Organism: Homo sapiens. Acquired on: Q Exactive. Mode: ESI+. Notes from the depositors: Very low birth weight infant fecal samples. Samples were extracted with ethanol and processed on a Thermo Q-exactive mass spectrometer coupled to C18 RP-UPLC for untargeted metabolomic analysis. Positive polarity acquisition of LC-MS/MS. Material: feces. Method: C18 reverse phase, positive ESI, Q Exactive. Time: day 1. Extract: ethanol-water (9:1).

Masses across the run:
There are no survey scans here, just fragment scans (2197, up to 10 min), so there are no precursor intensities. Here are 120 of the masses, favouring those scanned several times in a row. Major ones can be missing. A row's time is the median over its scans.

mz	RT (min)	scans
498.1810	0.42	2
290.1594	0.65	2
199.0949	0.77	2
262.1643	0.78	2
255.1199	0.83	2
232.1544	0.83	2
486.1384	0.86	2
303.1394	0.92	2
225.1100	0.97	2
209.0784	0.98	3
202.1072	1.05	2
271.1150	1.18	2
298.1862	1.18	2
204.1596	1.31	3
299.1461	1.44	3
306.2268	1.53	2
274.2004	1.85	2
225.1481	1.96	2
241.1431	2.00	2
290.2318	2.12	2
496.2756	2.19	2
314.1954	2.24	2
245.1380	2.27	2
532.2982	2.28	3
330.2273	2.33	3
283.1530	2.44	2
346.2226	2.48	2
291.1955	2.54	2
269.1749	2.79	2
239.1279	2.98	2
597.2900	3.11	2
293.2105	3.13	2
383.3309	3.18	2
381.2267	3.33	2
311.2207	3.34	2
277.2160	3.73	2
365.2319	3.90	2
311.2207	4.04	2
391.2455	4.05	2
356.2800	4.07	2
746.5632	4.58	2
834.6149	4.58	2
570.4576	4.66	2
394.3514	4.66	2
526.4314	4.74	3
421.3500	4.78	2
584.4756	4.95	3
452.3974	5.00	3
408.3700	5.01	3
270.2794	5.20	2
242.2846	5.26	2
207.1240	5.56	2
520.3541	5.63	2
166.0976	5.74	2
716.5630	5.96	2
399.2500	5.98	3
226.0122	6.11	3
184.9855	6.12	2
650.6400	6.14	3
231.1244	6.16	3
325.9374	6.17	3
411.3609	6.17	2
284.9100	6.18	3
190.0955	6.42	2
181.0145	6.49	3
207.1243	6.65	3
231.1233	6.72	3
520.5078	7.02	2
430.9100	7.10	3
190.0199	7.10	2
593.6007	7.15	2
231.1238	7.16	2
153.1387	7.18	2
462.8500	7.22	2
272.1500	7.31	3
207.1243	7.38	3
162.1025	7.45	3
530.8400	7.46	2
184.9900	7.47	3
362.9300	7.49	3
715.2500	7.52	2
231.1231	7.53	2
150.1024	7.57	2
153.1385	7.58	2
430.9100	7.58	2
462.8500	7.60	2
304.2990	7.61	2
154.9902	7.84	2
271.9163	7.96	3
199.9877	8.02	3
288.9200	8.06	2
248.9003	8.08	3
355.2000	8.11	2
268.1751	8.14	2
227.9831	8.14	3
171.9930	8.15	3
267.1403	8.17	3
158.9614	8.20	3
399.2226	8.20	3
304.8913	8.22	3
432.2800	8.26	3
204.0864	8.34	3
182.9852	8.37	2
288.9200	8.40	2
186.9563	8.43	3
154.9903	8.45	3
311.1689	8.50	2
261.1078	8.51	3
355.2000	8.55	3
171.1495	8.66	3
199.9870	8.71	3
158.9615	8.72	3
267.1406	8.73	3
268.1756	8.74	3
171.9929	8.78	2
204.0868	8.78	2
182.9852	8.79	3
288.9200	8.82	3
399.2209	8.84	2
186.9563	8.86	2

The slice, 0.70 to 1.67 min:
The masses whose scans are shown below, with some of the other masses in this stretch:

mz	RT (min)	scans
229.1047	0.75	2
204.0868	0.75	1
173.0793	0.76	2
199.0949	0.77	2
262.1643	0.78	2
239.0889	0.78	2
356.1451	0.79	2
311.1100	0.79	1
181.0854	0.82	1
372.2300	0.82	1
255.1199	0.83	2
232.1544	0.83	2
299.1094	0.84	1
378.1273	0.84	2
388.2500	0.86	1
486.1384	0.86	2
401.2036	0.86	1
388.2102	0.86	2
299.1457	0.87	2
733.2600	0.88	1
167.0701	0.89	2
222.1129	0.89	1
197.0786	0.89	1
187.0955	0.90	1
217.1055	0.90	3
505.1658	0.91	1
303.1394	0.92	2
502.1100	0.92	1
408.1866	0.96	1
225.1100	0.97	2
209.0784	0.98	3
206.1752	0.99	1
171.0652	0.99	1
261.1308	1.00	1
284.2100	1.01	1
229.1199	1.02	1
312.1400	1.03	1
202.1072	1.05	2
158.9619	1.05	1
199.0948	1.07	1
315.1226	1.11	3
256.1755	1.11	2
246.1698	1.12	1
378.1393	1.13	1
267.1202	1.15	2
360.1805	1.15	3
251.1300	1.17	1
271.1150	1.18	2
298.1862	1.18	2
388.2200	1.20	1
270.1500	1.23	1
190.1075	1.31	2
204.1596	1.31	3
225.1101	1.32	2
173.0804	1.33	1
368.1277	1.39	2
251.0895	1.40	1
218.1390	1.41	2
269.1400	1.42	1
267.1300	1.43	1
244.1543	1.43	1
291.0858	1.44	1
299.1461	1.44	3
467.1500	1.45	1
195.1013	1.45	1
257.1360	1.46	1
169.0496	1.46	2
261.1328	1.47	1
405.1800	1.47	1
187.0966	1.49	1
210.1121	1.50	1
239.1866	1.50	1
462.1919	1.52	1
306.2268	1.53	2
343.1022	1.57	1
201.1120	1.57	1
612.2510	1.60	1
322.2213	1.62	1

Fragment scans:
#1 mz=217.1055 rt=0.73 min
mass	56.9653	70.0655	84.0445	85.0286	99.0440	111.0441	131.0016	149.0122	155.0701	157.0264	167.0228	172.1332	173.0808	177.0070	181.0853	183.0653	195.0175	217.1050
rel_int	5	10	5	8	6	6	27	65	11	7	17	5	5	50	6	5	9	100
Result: Ion formula probably C9H14N4NaO+. This scan alone may not settle the call. Much of the strong signal is not assigned to this ion.

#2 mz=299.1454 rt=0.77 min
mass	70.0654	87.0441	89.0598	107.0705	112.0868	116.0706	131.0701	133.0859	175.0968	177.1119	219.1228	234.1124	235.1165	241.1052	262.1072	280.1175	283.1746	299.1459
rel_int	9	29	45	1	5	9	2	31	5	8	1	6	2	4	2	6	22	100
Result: Low-mass fragments fit 116.0706 C5H10NO2+, 89.0598 C4H9O2+, 87.0441 C4H7O2+, 70.0654 C4H8N+. Tentative formulas, best first: C10H23N2O8+, score 0.11.

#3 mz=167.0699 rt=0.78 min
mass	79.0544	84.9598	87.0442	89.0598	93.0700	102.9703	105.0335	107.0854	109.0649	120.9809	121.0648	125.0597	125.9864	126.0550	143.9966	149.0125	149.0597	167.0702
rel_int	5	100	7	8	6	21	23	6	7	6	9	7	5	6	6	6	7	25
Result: Ion formula C9H11O3+; adduct and structure open. Much of the strong signal is not assigned to this ion.

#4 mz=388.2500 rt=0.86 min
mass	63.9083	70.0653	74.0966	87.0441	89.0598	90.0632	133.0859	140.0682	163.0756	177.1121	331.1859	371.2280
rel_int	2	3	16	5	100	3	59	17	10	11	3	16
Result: Low-mass fragments fit 89.0598 C4H9O2+, 74.0966 C4H12N+. Tentative formulas, best first: C20H38NO4S+, score 0.18.

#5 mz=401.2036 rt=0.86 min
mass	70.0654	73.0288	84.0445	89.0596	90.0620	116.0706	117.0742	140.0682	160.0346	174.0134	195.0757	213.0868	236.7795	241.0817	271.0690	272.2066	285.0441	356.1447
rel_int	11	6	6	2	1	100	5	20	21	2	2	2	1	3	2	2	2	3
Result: Low-mass fragments fit 116.0706 C5H10NO2+, 84.0445 C4H6NO+, 73.0288 C3H5O2+, 70.0654 C4H8N+.

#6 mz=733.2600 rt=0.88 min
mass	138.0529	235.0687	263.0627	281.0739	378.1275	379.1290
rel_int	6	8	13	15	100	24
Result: Tentative formulas, best first: C36H46O14P+, score 0.08.

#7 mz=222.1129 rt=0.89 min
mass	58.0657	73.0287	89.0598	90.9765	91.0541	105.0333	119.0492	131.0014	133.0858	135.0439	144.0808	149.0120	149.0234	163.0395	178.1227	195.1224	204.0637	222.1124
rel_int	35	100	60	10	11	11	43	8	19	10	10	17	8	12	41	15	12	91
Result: Ion formula probably C12H16NO3+. Estimated probability 0.61.
Peak assignments:
- 222.1124 = C12H16NO3+ precursor
- 178.1227 = C11H16NO+ loss of CO2
- 163.0395 = C9H7O3+ loss of C3H9N
- 149.0234 = C8H5O3+ loss of C4H11N
- 144.0808 = C10H10N+ loss of C2H6O3
- 135.0439 = C8H7O2+ loss of C4H9NO
- 119.0492 = C8H7O+
- 105.0333 = C7H5O+
- 91.0541 = C7H7+
- 73.0287 = C3H5O2+
- 58.0657 = C3H8N+

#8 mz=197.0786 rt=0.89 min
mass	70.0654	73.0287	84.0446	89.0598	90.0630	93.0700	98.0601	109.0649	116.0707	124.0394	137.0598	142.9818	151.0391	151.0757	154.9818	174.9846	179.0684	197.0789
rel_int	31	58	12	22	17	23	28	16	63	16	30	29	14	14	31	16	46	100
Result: Mass differences fit H2O to 179.0684. Low-mass fragments fit 116.0707 C5H10NO2+, 89.0598 C4H9O2+, 73.0287 C3H5O2+.

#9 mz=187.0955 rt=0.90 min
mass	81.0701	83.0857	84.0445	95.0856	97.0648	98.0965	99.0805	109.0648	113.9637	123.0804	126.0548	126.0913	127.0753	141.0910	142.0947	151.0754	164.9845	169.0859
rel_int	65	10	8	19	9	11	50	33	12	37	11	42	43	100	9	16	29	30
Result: C9H15O4+; most likely C9H14O4 as [M+H]+. No structure assigned. This scan alone may not settle the call. Estimated probability 0.74.
Peak assignments:
- 169.0859 = C9H13O3+ loss of H2O
- 151.0754 = C9H11O2+ loss of 2 H2O
- 141.0910 = C8H13O2+ loss of CH2O2
- 127.0753 = C7H11O2+ loss of C2H4O2
- 123.0804 = C8H11O+ loss of CH2O2 + H2O
- 109.0648 = C7H9O+ loss of C2H6O3
- 99.0805 = C6H11O+ loss of C3H4O3
- 97.0648 = C6H9O+ loss of C3H6O3
- 95.0856 = C7H11+ loss of C2H4O4
- 83.0857 = C6H11+
- 81.0701 = C6H9+

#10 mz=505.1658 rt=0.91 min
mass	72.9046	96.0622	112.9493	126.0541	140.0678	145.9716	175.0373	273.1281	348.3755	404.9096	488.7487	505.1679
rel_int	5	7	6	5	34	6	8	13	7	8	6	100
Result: Ion formula probably C23H30NaO11+. This scan alone may not settle the call.

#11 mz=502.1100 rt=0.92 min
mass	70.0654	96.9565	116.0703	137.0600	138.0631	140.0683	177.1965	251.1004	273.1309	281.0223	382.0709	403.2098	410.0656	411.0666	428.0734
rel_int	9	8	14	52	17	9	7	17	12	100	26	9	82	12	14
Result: Low-mass fragments fit 116.0703 C5H10NO2+, 70.0654 C4H8N+.

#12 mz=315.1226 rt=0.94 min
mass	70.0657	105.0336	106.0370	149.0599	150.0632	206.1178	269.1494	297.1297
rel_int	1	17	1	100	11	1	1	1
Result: Likely Diethylene glycol dibenzoate, O=C(OCCOCCOC(=O)c1ccccc1)c1ccccc1 (C18H18O5, [M+H]+). Estimated probability 0.84.
Chance of each structure for C18H18O5 [M+H]+:
- Diethylene glycol dibenzoate, O=C(OCCOCCOC(=O)c1ccccc1)c1ccccc1 0.84
- other 0.16
Peak assignments:
- 149.0599 = C9H9O2+ (*CCOC(=O)c1ccccc1)
- 105.0336 = C7H5O+ benzoyl

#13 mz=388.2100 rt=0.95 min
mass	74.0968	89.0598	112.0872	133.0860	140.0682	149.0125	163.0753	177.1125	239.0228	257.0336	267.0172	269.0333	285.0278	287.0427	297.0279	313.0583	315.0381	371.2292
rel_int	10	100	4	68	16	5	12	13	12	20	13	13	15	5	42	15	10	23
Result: Ion formula probably C22H30NO5+. This scan alone may not settle the call. Estimated probability 0.77.
Chance of each structure for C22H29NO5 [M+H]+:
- CCOC(=O)c1cc(C(C)(C)C)oc1CNC(=O)c1c(C)oc2c1CCCC2 0.32
- other 0.68
Peak assignments:
- 163.0753 = C10H11O2+
- 74.0968 = C4H12N+

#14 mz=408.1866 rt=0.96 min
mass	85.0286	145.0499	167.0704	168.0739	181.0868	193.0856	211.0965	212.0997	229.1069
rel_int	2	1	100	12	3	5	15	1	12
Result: Tentatively COc1cc(CC(O)CO)cc(OC)c1OC1OC(CO)C(O)C(O)C1O or a related isomer (C17H26O10, [M+NH4]+). Estimated probability 0.53.
Peak assignments:
- 229.1069 = C11H17O5+
- 211.0965 = C11H15O4+
- 193.0856 = C11H13O3+
- 167.0704 = C9H11O3+

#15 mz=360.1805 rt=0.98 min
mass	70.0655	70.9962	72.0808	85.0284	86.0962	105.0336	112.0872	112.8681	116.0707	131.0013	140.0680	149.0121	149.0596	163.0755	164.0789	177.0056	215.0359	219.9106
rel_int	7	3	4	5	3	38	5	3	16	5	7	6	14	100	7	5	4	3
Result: [M+NH4]+ of C20H22O5; best candidate, uncertain: Di(propylene glycol) dibenzoate, CC(COCC(C)OC(=O)c1ccccc1)OC(=O)c1ccccc1. Estimated probability 0.60. Likely class: Benzene and substituted derivatives.
Chance of each structure for C20H22O5 [M+NH4]+:
- Di(propylene glycol) dibenzoate, CC(COCC(C)OC(=O)c1ccccc1)OC(=O)c1ccccc1 0.60
- 2-(2-benzoyloxypropoxy)propyl benzoate, CC(COC(=O)c1ccccc1)OCC(C)OC(=O)c1ccccc1 0.14
- 2-(1-benzoyloxypropan-2-yloxy)propyl benzoate, CC(COC(=O)c1ccccc1)OC(C)COC(=O)c1ccccc1 0.06
- 3-(3-benzoyloxypropoxy)propyl benzoate, O=C(OCCCOCCCOC(=O)c1ccccc1)c1ccccc1 0.04
- other 0.16
Peak assignments:
- 163.0755 = C10H11O2+
- 149.0596 = C9H9O2+
- 105.0336 = C7H5O+
- 85.0284 = C4H5O2+

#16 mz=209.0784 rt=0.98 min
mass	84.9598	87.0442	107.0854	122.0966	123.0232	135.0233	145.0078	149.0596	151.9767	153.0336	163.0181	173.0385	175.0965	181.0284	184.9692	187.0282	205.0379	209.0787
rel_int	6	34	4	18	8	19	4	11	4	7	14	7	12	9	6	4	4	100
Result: Ion formula probably C9H14NaO4+.

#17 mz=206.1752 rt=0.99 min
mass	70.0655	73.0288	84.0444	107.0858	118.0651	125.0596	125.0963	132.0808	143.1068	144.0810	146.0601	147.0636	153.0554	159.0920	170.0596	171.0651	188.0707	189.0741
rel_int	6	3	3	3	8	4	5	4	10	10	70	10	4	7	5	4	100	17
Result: Ion formula probably C10H24NO3+. This scan alone may not settle the call. Much of the strong signal is not assigned to this ion.

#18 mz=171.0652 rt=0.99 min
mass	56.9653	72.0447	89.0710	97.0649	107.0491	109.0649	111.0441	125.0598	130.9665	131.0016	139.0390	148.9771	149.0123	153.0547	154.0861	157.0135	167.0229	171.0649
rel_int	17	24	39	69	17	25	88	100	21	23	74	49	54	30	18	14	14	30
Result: C8H11O4+; most likely C8H10O4 as [M+H]+. No structure assigned. Estimated probability 0.84.
Peak assignments:
- 171.0649 = C8H11O4+ precursor
- 153.0547 = C8H9O3+ loss of H2O
- 139.0390 = C7H7O3+ loss of CH4O
- 125.0598 = C7H9O2+ loss of CH2O2
- 111.0441 = C6H7O2+ loss of C2H4O2
- 109.0649 = C7H9O+ loss of CH2O3
- 107.0491 = C7H7O+ loss of CH2O2 + H2O
- 97.0649 = C6H9O+ loss of C2H2O3

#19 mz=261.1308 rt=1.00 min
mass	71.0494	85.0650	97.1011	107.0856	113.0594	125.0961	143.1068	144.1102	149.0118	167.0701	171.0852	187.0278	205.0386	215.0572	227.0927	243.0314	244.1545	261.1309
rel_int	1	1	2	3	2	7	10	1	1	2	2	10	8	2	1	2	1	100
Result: Ion formula C10H22NaO6+; adduct and structure open. This ion alone may not settle the call.

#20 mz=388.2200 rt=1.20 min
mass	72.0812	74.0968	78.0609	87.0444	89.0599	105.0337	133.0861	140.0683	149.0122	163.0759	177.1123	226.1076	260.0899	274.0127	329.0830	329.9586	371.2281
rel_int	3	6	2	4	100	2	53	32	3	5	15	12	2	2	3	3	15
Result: Low-mass fragments fit 89.0599 C4H9O2+, 74.0968 C4H12N+.

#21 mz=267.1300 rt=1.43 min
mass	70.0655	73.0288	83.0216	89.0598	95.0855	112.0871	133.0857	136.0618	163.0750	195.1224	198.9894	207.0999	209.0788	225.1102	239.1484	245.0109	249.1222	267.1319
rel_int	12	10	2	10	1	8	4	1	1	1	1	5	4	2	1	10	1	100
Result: Ion formula probably C11H20N2NaO4+. Estimated probability 0.51.
Chance of each structure for C11H20N2O4 [M+Na]+:
- 10-(carbamoylamino)-10-oxodecanoic acid, NC(=O)NC(=O)CCCCCCCCC(=O)O 0.32
- other 0.68
Peak assignments:
- 267.1319 = C11H20N2NaO4+ precursor
- 249.1222 = C11H18N2NaO3+ loss of H2O
- 225.1102 = C10H18NaO4+ loss of CH2N2
- 209.0788 = C9H14NaO4+ loss of C2H6N2
- 207.0999 = C10H16NaO3+ loss of CH4N2O
- 163.0750 = C10H11O2+
- 133.0857 = C6H13O3+
- 95.0855 = C7H11+
- 89.0598 = C4H9O2+
- 73.0288 = C3H5O2+
- 70.0655 = C4H8N+

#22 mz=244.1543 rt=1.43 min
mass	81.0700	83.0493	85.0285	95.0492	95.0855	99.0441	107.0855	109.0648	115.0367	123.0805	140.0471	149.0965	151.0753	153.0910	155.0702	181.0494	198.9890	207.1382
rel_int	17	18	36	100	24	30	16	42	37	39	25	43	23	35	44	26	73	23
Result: C12H22NO4+; most likely C12H18O4 as [M+NH4]+. No structure assigned. This scan alone may not settle the call. Estimated probability 0.76.
Peak assignments:
- 155.0702 = C8H11O3+ loss of C4H11NO
- 153.0910 = C9H13O2+ loss of C3H9NO2
- 151.0753 = C9H11O2+
- 149.0965 = C10H13O+
- 140.0471 = C7H8O3+•
- 123.0805 = C8H11O+
- 109.0648 = C7H9O+
- 107.0855 = C8H11+
- 99.0441 = C5H7O2+
- 95.0855 = C7H11+
- 95.0492 = C6H7O+
- 85.0285 = C4H5O2+
- 83.0493 = C5H7O+
- 81.0700 = C6H9+

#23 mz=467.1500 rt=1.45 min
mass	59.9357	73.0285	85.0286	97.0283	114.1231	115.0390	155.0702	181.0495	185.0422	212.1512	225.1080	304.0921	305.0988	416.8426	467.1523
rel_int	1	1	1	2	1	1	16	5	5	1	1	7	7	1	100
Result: Ion formula probably C20H28NaO11+. Estimated probability 0.69.
Peak assignments:
- 467.1523 = C20H28NaO11+ precursor
- 305.0988 = C14H18NaO6+
- 304.0921 = C14H17NaO6+•
- 185.0422 = C6H10NaO5+
- 181.0495 = C9H9O4+
- 155.0702 = C8H11O3+
- 115.0390 = C5H7O3+
- 97.0283 = C5H5O2+
- 85.0286 = C4H5O2+
- 73.0285 = C3H5O2+

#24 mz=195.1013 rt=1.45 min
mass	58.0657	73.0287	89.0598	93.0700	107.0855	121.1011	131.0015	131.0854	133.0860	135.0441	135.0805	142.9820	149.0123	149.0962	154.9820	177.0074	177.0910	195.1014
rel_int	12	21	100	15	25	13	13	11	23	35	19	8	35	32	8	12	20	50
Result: C11H15O3+; most likely C11H14O3 as [M+H]+. No structure assigned. Estimated probability 0.87.
Peak assignments:
- 195.1014 = C11H15O3+ precursor
- 177.0910 = C11H13O2+ loss of H2O
- 149.0962 = C10H13O+ loss of CH2O2
- 135.0805 = C9H11O+ loss of C2H4O2
- 135.0441 = C8H7O2+ loss of C3H8O
- 131.0854 = C10H11+ loss of CH2O2 + H2O
- 121.1011 = C9H13+ loss of C2H2O3
- 107.0855 = C8H11+ loss of C3H4O3
- 93.0700 = C7H9+
- 73.0287 = C3H5O2+

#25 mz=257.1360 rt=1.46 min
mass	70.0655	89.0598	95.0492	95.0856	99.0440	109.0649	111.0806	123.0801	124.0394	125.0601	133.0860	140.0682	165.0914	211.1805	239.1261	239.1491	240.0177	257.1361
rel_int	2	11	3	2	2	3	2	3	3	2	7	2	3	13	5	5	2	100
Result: Mass differences fit H2O to 239.1261. Low-mass fragments fit 95.0856 C7H11+, 89.0598 C4H9O2+, 70.0655 C4H8N+.

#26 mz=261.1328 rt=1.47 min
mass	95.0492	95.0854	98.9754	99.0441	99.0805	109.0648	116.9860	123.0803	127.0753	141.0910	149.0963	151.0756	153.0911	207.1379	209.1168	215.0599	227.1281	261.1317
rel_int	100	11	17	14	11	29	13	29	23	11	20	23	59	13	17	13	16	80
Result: Mass differences fit C6H10O5 to 99.0805. Tentative formulas, best first: C12H21O6+, score 0.90. Top candidate: [M+H]+ of C12H20O6. If C12H21O6+: fragments: 153.0911 C9H13O2+, 151.0756 C9H11O2+, 149.0963 C10H13O+, 141.0910 C8H13O2+, 127.0753 C7H11O2+, 123.0803 C8H11O+, 109.0648 C7H9O+, 99.0805 C6H11O+, 99.0441 C5H7O2+, 95.0854 C7H11+, 95.0492 C6H7O+.

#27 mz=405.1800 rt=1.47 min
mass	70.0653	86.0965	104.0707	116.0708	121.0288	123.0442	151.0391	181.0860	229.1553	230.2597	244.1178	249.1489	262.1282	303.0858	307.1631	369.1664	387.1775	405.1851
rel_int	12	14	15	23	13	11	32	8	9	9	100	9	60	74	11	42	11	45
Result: Low-mass fragments fit 116.0708 C5H10NO2+, 104.0707 C4H10NO2+, 86.0965 C5H12N+, 70.0653 C4H8N+.

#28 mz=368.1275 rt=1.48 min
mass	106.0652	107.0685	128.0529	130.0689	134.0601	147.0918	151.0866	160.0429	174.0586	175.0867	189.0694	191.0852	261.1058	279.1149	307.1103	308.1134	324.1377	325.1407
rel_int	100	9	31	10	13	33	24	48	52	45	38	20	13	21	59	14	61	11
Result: C16H22N3O5S+; most likely C16H21N3O5S as [M+H]+. No structure assigned. Estimated probability 0.80. Likely class: Carboxylic acids and derivatives.
Chance of each structure for C16H21N3O5S [M+H]+:
- CC1(C)SC(C(NC(=O)C(N)c2ccccc2)C(=O)O)NC1C(=O)O 0.43
- CC(C)(S)C(N=CC(NC(=O)C(N)c1ccccc1)C(=O)O)C(=O)O (in silico) 0.03
- other 0.54
Peak assignments:
- 324.1377 = C15H22N3O3S+ loss of CO2
- 307.1103 = C15H19N2O3S+ loss of CH3NO2
- 279.1149 = C14H19N2O2S+ loss of C2H3NO3
- 261.1058 = C14H17N2OS+
- 175.0867 = C10H11N2O+
- 174.0586 = C7H12NO2S+
- 160.0429 = C6H10NO2S+
- 151.0866 = C8H11N2O+
- 147.0918 = C9H11N2+
- 134.0601 = C8H8NO+
- 130.0689 = C6H12NS+
- 128.0529 = C6H10NS+
- 106.0652 = C7H8N+

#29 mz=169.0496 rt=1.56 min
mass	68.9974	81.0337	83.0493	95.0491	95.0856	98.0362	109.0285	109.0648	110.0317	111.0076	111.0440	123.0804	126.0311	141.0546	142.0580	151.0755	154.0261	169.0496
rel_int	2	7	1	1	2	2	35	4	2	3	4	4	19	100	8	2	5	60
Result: C8H9O4+; most likely C8H8O4 as [M+H]+. No structure assigned. Estimated probability 0.83.
Peak assignments:
- 169.0496 = C8H9O4+ precursor
- 141.0546 = C7H9O3+ loss of CO
- 126.0311 = C6H6O3+•
- 111.0440 = C6H7O2+ loss of C2H2O2
- 109.0285 = C6H5O2+ loss of C2H4O2
- 81.0337 = C5H5O+ loss of C3H4O3

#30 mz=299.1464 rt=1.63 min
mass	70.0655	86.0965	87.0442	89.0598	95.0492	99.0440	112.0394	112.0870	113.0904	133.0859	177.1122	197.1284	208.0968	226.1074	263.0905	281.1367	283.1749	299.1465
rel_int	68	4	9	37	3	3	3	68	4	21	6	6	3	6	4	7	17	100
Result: Low-mass fragments fit 112.0394 C5H6NO2+, 89.0598 C4H9O2+, 87.0442 C4H7O2+, 86.0965 C5H12N+, 70.0655 C4H8N+.

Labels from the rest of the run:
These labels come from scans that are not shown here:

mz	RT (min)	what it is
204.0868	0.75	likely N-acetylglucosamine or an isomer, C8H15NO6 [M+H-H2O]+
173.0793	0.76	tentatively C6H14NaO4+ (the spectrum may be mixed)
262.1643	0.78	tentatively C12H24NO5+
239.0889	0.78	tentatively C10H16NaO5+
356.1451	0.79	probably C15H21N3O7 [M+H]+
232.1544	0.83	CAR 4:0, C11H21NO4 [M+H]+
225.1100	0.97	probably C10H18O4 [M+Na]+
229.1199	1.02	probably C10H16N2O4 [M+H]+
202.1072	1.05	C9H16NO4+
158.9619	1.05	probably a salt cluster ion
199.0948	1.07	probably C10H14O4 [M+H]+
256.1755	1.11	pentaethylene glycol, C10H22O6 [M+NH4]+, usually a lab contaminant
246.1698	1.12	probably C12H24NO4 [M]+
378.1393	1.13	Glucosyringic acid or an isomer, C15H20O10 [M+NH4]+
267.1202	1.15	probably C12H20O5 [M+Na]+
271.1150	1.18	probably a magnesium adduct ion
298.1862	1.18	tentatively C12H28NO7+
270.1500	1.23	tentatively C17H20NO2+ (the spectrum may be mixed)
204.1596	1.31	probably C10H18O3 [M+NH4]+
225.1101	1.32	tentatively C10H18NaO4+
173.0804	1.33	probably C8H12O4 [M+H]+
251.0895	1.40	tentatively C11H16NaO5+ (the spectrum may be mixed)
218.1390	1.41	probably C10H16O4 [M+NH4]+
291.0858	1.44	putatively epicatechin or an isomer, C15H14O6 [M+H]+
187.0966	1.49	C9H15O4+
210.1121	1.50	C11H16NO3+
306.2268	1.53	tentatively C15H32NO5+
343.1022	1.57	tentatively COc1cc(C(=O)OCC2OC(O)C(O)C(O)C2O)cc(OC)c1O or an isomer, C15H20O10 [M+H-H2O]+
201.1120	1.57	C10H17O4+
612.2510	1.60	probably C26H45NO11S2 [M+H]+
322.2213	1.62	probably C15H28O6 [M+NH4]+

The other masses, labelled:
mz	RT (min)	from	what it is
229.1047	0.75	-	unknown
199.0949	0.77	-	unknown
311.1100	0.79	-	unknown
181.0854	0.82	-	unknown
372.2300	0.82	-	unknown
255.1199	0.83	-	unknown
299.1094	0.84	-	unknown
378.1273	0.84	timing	probably [M+Na]+ of the molecule that gives 356.1451 (C15H21N3O7)
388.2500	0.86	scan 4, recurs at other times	unknown (perhaps background, or a peak's tail)
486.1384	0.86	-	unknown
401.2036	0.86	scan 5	unknown
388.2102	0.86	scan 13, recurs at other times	tentatively C22H30NO5+ (perhaps background, or a peak's tail)
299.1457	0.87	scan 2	unknown
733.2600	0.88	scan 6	unknown
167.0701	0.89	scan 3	probably C9H11O3+ (the spectrum may be mixed)
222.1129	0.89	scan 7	tentatively C12H16NO3+
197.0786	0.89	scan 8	unknown
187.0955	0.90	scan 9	probably C9H14O4 [M+H]+
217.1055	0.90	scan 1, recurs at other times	tentatively C9H14N4NaO+ (the spectrum may be mixed) (perhaps background, or a peak's tail)
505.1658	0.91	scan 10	tentatively C23H30NaO11+
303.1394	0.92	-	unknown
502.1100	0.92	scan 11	unknown
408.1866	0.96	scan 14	tentatively COc1cc(CC(O)CO)cc(OC)c1OC1OC(CO)C(O)C(O)C1O or an isomer, C17H26O10 [M+NH4]+
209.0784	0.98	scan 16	tentatively C9H14NaO4+
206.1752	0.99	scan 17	tentatively C10H24NO3+ (the spectrum may be mixed)
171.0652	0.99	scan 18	probably C8H10O4 [M+H]+
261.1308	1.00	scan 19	probably C10H22NaO6+
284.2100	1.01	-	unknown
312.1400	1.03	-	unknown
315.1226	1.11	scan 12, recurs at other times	likely Diethylene glycol dibenzoate, C18H18O5 [M+H]+, usually a lab contaminant (perhaps background, or a peak's tail)
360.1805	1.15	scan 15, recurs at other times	tentatively Di(propylene glycol) dibenzoate, C20H22O5 [M+NH4]+, usually a lab contaminant (perhaps background, or a peak's tail)
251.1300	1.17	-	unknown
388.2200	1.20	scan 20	unknown
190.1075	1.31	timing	probably [M+NH4]+ of the molecule that gives 173.0804 (C8H12O4)
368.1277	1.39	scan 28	probably C16H21N3O5S [M+H]+
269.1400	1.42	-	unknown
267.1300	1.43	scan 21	tentatively C11H20N2NaO4+
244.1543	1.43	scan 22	probably C12H18O4 [M+NH4]+
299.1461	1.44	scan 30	unknown
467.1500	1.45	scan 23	tentatively C20H28NaO11+
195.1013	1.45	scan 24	probably C11H14O3 [M+H]+
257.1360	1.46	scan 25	unknown
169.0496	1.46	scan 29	probably C8H8O4 [M+H]+
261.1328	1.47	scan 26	unknown
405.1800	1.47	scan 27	unknown
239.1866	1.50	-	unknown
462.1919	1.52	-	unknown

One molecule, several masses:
- At 0.79 min, 2 masses probably come from one molecule, C15H21N3O7: 356.1451 [M+H]+ and 378.1273 [M+Na]+.
- At 1.33 min, 2 masses probably come from one molecule, C8H12O4: 173.0804 [M+H]+ and 190.1075 [M+NH4]+.